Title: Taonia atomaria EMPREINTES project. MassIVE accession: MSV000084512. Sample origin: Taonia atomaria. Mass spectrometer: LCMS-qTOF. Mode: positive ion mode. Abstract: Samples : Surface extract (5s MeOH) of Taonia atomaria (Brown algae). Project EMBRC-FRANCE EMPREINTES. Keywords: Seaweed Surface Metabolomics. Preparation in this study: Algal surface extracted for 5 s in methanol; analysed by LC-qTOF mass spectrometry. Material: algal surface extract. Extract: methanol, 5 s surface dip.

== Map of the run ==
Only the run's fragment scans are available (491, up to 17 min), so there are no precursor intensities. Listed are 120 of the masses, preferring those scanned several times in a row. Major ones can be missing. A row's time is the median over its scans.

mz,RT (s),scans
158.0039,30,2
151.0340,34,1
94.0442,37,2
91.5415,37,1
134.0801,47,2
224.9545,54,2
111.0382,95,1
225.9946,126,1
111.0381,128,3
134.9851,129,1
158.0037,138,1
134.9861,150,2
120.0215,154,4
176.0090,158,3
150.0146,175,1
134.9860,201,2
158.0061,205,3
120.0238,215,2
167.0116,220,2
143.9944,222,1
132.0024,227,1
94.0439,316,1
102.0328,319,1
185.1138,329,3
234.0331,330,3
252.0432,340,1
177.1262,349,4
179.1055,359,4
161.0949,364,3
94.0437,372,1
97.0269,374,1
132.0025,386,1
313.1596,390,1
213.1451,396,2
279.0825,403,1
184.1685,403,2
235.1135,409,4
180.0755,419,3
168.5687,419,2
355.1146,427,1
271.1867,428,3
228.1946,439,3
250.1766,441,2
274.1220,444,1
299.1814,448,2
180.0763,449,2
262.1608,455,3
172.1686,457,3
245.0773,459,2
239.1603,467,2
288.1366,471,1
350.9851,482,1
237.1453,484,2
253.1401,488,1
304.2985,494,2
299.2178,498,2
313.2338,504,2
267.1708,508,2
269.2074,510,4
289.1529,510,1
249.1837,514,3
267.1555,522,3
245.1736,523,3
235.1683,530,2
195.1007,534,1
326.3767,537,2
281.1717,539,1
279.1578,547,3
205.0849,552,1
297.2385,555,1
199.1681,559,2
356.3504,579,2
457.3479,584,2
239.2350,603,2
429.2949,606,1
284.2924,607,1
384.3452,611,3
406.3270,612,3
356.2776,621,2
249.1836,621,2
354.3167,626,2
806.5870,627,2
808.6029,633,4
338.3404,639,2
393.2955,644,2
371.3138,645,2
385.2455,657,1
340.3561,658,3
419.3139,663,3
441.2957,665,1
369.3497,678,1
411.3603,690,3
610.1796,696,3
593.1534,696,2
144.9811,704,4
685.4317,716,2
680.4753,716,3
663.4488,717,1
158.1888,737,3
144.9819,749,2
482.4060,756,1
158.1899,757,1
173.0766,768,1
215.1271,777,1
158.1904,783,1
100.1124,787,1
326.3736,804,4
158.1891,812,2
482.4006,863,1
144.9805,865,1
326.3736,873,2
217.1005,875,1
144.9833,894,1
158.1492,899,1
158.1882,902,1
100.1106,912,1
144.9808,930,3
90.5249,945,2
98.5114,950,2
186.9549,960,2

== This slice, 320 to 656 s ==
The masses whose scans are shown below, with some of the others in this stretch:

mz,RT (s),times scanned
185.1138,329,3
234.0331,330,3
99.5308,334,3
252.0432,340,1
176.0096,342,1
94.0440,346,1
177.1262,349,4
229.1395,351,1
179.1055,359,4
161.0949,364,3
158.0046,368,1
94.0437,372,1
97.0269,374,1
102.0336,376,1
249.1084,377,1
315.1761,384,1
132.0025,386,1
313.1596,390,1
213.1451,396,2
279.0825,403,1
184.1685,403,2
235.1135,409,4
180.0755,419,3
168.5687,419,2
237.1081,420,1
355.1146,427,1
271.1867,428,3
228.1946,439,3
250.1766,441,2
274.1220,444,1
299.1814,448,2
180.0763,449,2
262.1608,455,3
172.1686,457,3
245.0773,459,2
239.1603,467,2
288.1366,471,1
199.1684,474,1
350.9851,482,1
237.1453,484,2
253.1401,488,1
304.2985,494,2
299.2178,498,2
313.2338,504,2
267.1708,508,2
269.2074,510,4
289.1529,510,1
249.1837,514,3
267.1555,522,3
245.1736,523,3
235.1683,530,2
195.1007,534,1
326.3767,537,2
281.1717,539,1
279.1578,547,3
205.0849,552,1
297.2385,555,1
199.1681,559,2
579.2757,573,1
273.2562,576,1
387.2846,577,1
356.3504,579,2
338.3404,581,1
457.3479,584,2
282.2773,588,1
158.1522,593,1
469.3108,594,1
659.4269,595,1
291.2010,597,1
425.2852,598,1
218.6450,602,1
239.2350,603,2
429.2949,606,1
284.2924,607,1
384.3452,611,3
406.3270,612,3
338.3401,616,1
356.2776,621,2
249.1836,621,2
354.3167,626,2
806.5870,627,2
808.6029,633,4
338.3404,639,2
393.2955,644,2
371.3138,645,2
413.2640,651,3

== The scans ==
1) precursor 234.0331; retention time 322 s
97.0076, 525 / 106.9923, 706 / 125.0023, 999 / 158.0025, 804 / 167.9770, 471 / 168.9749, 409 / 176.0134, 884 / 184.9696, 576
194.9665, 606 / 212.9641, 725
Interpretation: No confident match or formula.

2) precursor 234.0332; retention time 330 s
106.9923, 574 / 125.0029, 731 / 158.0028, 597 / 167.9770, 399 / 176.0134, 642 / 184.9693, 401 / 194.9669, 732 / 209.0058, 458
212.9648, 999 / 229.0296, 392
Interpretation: No annotation.

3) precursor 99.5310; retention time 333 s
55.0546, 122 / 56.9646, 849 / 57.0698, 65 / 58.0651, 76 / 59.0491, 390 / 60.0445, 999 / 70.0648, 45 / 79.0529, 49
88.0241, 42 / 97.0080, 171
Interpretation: No confident match or formula.

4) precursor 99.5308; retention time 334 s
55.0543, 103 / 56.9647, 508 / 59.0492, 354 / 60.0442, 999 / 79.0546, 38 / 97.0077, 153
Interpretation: Not annotated.

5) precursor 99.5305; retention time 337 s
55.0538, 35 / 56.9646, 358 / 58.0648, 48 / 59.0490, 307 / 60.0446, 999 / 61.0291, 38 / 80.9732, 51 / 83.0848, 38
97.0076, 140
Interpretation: Unassigned.

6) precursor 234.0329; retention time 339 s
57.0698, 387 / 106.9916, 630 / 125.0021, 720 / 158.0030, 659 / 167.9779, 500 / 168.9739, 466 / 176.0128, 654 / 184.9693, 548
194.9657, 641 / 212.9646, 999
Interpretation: No annotation.

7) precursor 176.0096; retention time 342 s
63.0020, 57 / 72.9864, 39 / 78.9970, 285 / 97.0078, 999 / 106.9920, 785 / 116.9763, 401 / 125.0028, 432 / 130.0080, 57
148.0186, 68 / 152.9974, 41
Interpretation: Tentative formulas, best first: C5H7NO4P+ 0.25.

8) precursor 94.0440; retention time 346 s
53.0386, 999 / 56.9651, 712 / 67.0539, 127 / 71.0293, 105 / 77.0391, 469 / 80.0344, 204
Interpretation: No confident match or formula.

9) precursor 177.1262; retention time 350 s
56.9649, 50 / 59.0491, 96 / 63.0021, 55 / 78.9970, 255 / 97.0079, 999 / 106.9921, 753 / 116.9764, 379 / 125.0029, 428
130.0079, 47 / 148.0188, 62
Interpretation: Best ion formula, uncertain: C12H17O+. The call may need more than this one scan. Some main peaks are unassigned, so the spectrum may be mixed.

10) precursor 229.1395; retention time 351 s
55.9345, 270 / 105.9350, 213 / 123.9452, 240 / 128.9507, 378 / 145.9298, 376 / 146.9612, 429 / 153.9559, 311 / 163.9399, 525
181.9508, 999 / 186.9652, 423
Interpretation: Reads as inorganic or metal-containing ion.

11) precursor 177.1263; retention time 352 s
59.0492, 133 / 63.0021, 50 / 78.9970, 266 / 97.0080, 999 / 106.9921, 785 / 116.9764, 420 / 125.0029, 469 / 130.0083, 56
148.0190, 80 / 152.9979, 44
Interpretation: Best ion formula, uncertain: C12H17O+. The call may need more than this one scan. Some main peaks are unassigned, so the spectrum may be mixed.

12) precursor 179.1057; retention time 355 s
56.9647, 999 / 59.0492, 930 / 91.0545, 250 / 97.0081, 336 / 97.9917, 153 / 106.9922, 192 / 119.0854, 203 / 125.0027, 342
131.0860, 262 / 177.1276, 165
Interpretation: C11H15O2+; most likely C11H14O2 as [M+H]+. No structure assigned. Some main peaks are unassigned, so the spectrum may be mixed.

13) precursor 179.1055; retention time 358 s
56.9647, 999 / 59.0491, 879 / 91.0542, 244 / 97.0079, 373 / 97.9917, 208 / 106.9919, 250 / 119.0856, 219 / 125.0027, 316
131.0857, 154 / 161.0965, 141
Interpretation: C11H15O2+; most likely C11H14O2 as [M+H]+. No structure assigned. Some main peaks are unassigned, so the spectrum may be mixed.

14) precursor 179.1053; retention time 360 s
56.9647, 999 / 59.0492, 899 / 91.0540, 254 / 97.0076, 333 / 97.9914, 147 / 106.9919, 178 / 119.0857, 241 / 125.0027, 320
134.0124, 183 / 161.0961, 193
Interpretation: C11H15O2+; most likely C11H14O2 as [M+H]+. No structure assigned. Some main peaks are unassigned, so the spectrum may be mixed.

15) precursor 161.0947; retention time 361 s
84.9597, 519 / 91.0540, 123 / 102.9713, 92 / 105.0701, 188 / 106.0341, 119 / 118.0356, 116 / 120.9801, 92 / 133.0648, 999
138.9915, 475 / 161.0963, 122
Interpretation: Elutes with scan 12, and together they fit one molecule, C11H14O2, as [M+H]+ there and [M+H-H2O]+ here. So this ion is probably C11H13O+.
Peaks: 91.0540 C7H7+ | 105.0701 C8H9+ | 133.0648 C9H9O+ | 161.0963 precursor

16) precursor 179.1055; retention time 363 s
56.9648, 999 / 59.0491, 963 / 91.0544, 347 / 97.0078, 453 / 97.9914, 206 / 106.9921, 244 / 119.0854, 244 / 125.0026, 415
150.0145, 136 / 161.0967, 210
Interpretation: C11H15O2+; most likely C11H14O2 as [M+H]+. No structure assigned. Some main peaks are unassigned, so the spectrum may be mixed.

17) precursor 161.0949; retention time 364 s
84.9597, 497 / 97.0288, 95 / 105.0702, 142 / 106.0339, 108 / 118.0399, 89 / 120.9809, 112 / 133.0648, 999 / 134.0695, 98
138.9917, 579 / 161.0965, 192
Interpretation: Comes out with scan 12, and the two masses fit one molecule, C11H14O2, as [M+H]+ there and [M+H-H2O]+ here. That would make the ion C11H13O+.

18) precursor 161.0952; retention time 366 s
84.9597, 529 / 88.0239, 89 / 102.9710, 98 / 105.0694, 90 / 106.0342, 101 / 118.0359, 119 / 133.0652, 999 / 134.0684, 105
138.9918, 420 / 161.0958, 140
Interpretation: Comes out with scan 12, and together they fit one molecule, C11H14O2, as [M+H]+ there and [M+H-H2O]+ here. So this ion is probably C11H13O+.

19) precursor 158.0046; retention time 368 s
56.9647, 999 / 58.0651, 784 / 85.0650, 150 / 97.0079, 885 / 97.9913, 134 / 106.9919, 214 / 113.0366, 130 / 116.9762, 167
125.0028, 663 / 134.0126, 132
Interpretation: Not annotated.

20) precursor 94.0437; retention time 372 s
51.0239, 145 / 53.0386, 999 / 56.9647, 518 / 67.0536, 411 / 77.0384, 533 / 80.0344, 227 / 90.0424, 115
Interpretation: By mass alone: 51.0239 C4H3+.

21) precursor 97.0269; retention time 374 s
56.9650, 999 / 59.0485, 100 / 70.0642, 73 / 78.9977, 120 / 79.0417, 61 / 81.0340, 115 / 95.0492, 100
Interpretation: Unassigned.

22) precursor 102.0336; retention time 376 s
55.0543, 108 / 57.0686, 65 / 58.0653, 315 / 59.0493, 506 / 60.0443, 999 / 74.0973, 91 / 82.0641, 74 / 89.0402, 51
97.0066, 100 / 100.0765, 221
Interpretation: No confident match or formula.

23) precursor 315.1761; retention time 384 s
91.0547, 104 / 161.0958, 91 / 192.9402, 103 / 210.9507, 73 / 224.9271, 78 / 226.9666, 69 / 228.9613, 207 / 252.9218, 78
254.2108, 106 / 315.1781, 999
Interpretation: C14H28NaO6+; most likely C14H28O6 as [M+Na]+. No structure assigned.

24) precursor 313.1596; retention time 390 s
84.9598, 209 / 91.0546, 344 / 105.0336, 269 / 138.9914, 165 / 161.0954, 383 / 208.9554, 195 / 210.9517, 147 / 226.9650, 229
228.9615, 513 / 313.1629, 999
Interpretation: By mass alone: 91.0546 C7H7+. Often a marker: 91.0546 (benzyl or tropylium); isomers are possible.

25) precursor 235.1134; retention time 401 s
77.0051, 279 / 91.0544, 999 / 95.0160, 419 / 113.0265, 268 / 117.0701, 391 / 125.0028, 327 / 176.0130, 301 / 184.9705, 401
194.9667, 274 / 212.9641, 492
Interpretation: Best ion formula, uncertain: C14H19OS+. Some main peaks are unassigned, so the spectrum may be mixed.

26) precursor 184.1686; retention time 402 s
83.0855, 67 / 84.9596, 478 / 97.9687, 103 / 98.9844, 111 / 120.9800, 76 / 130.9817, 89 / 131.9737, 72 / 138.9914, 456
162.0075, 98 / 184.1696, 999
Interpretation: Best ion formula, uncertain: C11H22NO+. Some main peaks are unassigned, so the spectrum may be mixed.

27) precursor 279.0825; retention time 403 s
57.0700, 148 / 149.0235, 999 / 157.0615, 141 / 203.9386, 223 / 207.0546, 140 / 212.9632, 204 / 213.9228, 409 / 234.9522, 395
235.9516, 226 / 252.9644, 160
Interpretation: By mass alone: 57.0700 C4H9+.

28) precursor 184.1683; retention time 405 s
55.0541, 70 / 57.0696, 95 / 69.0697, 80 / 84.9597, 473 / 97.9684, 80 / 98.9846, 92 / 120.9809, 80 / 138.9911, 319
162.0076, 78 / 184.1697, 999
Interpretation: Best ion formula, uncertain: C11H22NO+.

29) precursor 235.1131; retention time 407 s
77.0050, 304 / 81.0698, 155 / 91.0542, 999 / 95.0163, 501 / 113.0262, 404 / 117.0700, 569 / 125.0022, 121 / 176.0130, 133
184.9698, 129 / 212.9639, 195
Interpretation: Best ion formula, uncertain: C14H19OS+.
Peaks: 77.0050 C2H5OS+ | 81.0698 C6H9+ | 91.0542 C7H7+ | 117.0700 C9H9+

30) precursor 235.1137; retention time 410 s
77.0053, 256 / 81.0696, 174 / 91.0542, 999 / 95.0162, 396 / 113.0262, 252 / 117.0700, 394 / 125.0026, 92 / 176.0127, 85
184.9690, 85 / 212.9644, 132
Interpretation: Best ion formula, uncertain: C14H19OS+.
Peaks: 77.0053 C2H5OS+ | 81.0696 C6H9+ | 91.0542 C7H7+ | 117.0700 C9H9+

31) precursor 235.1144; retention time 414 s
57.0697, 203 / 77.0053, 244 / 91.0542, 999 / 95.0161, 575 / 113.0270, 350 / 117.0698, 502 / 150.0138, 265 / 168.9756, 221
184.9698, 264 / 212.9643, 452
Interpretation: Best ion formula, uncertain: C14H19OS+. Some main peaks are unassigned, so the spectrum may be mixed.

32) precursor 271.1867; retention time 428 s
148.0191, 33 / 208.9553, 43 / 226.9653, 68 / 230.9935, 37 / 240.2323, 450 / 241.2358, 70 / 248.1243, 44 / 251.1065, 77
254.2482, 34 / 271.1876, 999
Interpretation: Not annotated.

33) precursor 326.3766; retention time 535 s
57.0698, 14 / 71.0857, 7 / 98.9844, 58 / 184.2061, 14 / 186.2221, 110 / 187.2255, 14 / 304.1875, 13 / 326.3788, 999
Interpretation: [M]+ of C22H48N: Didecyl-dimethylammonium, CCCCCCCCCC[N+](C)(C)CCCCCCCCCC, or an isomer much like it.
Peaks: 57.0698 C4H9+ | 71.0857 C5H11+ | 184.2061 C12H26N+ | 186.2221 C12H28N+ | 326.3788 precursor

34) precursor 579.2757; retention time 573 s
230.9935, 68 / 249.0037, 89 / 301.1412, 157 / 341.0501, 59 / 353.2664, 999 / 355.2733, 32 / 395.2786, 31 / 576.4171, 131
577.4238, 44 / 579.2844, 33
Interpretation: Likely the lipid SQMG 16:0 (C25H48O11S, [M+Na]+).
Peaks: 341.0501 C9H18NaO10S+ | 579.2844 precursor

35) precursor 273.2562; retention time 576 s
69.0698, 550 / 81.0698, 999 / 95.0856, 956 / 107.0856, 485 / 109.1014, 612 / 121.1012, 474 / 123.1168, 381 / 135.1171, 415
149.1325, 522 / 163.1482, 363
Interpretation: Composition C20H33+; not identified further.
Peaks: 69.0698 C5H9+ | 81.0698 C6H9+ | 95.0856 C7H11+ | 107.0856 C8H11+ | 109.1014 C8H13+ | 121.1012 C9H13+ | 123.1168 C9H15+ | 135.1171 C10H15+ | 149.1325 C11H17+ | 163.1482 C12H19+

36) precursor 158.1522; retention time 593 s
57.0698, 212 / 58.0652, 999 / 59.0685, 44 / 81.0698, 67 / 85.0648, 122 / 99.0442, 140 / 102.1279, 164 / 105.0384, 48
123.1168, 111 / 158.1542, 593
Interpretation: Tentatively 2,2,6,6-Tetramethyl-4-piperidinol, CC1(C)CC(O)CC(C)(C)N1 or a related isomer (C9H19NO, [M+H]+).
Peaks: 57.0698 C4H9+ | 58.0652 C3H8N+ | 81.0698 C6H9+ | 85.0648 C5H9O+ | 102.1279 C6H16N+ | 123.1168 C9H15+ | 158.1542 precursor
Chance of each structure for C9H19NO [M+H]+: 37% 2,2,6,6-Tetramethyl-4-piperidinol, CC1(C)CC(O)CC(C)(C)N1 | 63% other

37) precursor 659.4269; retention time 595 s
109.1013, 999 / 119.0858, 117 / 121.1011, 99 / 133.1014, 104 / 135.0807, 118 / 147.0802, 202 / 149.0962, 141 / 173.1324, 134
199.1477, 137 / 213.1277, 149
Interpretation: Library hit: Fucoxanthin; C42H58O6; [M+H]+; CC(=O)OC1CC(C)(C)C(=C=CC(C)=CC=CC(C)=CC=CC=C(C)C=CC=C(C)C(=O)CC23OC2(C)CC(O)CC3(C)C)C(C)(O)C1. Belongs to Lipids and lipid-like molecules / Prenol lipids.
Peaks: 109.1013 C8H13+ | 119.0858 C9H11+ | 121.1011 C9H13+ | 133.1014 C10H13+ | 135.0807 C9H11O+ | 147.0802 C10H11O+ | 149.0962 C10H13O+ | 173.1324 C13H17+ | 199.1477 C15H19+ | 213.1277 C15H17O+

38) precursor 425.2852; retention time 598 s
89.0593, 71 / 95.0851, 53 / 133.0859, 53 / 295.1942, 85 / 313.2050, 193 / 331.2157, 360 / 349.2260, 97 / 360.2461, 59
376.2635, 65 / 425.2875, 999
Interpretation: By mass alone: 89.0593 C4H9O2+. Often a marker: 89.0593 (polyethylene glycol unit); isomers are possible.

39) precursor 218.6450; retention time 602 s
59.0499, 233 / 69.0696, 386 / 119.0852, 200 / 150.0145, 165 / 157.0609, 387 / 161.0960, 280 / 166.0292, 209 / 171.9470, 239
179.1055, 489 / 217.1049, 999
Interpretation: Not annotated.

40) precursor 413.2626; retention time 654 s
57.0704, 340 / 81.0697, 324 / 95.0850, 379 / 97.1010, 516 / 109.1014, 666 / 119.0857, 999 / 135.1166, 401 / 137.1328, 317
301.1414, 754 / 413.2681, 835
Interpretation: C24H38NaO4+; most likely C24H38O4 as [M+Na]+. No structure assigned. Class: Benzene and substituted derivatives. This scan alone may not settle the call.
Peaks: 57.0704 C4H9+ | 81.0697 C6H9+ | 95.0850 C7H11+ | 97.1010 C7H13+ | 109.1014 C8H13+ | 119.0857 C9H11+ | 135.1166 C10H15+ | 137.1328 C10H17+ | 301.1414 C16H22NaO4+ | 413.2681 precursor
Chance of each structure for C24H38O4 [M+Na]+: 25% Dioctyl Phthalate, CCCCCCCCOC(=O)c1ccccc1C(=O)OCCCCCCCC | 10% Diisooctyl phthalate, CC(C)CCCCCOC(=O)c1ccccc1C(=O)OCCCCCC(C)C | 8% Bis(2-ethylhexyl) terephthalate, CCCCC(CC)COC(=O)c1ccc(C(=O)OCC(CC)CCCC)cc1 | 7% bis(2-ethylhexyl) benzene-1,3-dicarboxylate, CCCCC(CC)COC(=O)c1cccc(C(=O)OCC(CC)CCCC)c1 | 50% other

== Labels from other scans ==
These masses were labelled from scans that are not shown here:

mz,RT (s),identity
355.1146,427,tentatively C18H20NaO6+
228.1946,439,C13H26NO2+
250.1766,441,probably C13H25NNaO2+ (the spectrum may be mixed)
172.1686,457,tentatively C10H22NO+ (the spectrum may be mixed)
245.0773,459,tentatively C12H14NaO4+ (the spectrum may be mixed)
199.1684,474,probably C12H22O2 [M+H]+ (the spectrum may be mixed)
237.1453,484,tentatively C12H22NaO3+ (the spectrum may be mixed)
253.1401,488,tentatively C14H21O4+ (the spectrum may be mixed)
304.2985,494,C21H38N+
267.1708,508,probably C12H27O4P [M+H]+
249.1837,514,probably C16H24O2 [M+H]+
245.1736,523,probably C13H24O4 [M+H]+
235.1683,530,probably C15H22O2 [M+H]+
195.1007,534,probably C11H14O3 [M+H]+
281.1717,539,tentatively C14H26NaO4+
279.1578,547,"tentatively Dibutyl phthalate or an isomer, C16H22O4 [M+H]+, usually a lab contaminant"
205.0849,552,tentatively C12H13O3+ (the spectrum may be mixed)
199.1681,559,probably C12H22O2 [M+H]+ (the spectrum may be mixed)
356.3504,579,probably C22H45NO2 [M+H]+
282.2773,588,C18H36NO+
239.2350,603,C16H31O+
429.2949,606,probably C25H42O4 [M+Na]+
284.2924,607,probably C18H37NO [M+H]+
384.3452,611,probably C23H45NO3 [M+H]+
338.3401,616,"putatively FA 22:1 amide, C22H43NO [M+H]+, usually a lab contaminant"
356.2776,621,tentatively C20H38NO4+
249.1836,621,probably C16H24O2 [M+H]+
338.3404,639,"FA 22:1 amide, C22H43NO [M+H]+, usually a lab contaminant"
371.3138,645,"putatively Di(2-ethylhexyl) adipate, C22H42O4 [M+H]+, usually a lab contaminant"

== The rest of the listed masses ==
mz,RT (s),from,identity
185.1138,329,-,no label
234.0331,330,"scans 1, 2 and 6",no label
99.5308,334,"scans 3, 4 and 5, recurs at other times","no label (perhaps background, or a peak's tail)"
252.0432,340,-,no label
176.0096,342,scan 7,no label
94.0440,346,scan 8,no label
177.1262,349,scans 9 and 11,tentatively C12H17O+ (the spectrum may be mixed)
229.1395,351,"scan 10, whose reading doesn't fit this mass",no label
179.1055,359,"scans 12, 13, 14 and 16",probably C11H14O2 [M+H]+ (the spectrum may be mixed)
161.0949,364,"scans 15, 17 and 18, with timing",probably [M+H-H2O]+ of the molecule that gives 179.1055 (C11H14O2)
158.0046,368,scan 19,no label
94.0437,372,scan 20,no label
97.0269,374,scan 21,no label
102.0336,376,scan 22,no label
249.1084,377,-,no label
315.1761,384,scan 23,probably C14H28O6 [M+Na]+
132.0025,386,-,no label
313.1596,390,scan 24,no label
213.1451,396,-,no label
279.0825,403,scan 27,no label
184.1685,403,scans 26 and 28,tentatively C11H22NO+ (the spectrum may be mixed)
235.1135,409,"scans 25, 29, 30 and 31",tentatively C14H19OS+ (the spectrum may be mixed)
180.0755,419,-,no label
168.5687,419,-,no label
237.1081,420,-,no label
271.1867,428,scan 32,no label
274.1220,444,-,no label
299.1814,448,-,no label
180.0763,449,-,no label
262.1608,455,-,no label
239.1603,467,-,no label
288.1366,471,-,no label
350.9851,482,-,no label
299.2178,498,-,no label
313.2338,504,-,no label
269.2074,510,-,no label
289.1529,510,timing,probably [M+Na]+ of the molecule that gives 267.1708 (C12H27O4P)
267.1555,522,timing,probably [M+Na]+ of the molecule that gives 245.1736 (C13H24O4)
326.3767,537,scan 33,"Didecyl-dimethylammonium or an isomer, C22H48N [M]+, usually a lab contaminant"
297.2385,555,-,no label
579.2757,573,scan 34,"likely SQMG 16:0, C25H48O11S [M+Na]+"
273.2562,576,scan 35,C20H33+
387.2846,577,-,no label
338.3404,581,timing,probably [M+H-H2O]+ of the molecule that gives 356.3504 (C22H45NO2)
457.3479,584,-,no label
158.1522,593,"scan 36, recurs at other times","tentatively 2,2,6,6-Tetramethyl-4-piperidinol or an isomer, C9H19NO [M+H]+, usually a lab contaminant (perhaps background, or a peak's tail)"
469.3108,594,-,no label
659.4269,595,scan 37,"putatively Fucoxanthin, C42H58O6 [M+H]+"
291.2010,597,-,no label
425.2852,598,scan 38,no label
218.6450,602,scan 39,no label
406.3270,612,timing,probably [M+Na]+ of the molecule that gives 384.3452 (C23H45NO3)
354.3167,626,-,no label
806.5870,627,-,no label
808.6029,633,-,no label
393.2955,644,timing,"probably [M+Na]+ of the molecule that gives 371.3138 (putatively Di(2-ethylhexyl) adipate), usually a lab contaminant"
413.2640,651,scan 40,probably C24H38O4 [M+Na]+

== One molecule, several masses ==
- At 359 s, 2 masses probably come from one molecule, C11H14O2: 179.1055 [M+H]+ and 161.0949 [M+H-H2O]+.
- At 508 s, 2 masses probably come from one molecule, C12H27O4P: 267.1708 [M+H]+ and 289.1529 [M+Na]+.
- At 523 s, 2 masses probably come from one molecule, C13H24O4: 245.1736 [M+H]+ and 267.1555 [M+Na]+.
- At 579 s, 2 masses probably come from one molecule, C22H45NO2: 356.3504 [M+H]+ and 338.3404 [M+H-H2O]+.
- At 611 s, 2 masses probably come from one molecule, C23H45NO3: 384.3452 [M+H]+ and 406.3270 [M+Na]+.
- At 645 s, 2 masses probably come from one molecule, putatively Di(2-ethylhexyl) adipate (C22H42O4), usually a lab contaminant: 371.3138 [M+H]+ and 393.2955 [M+Na]+.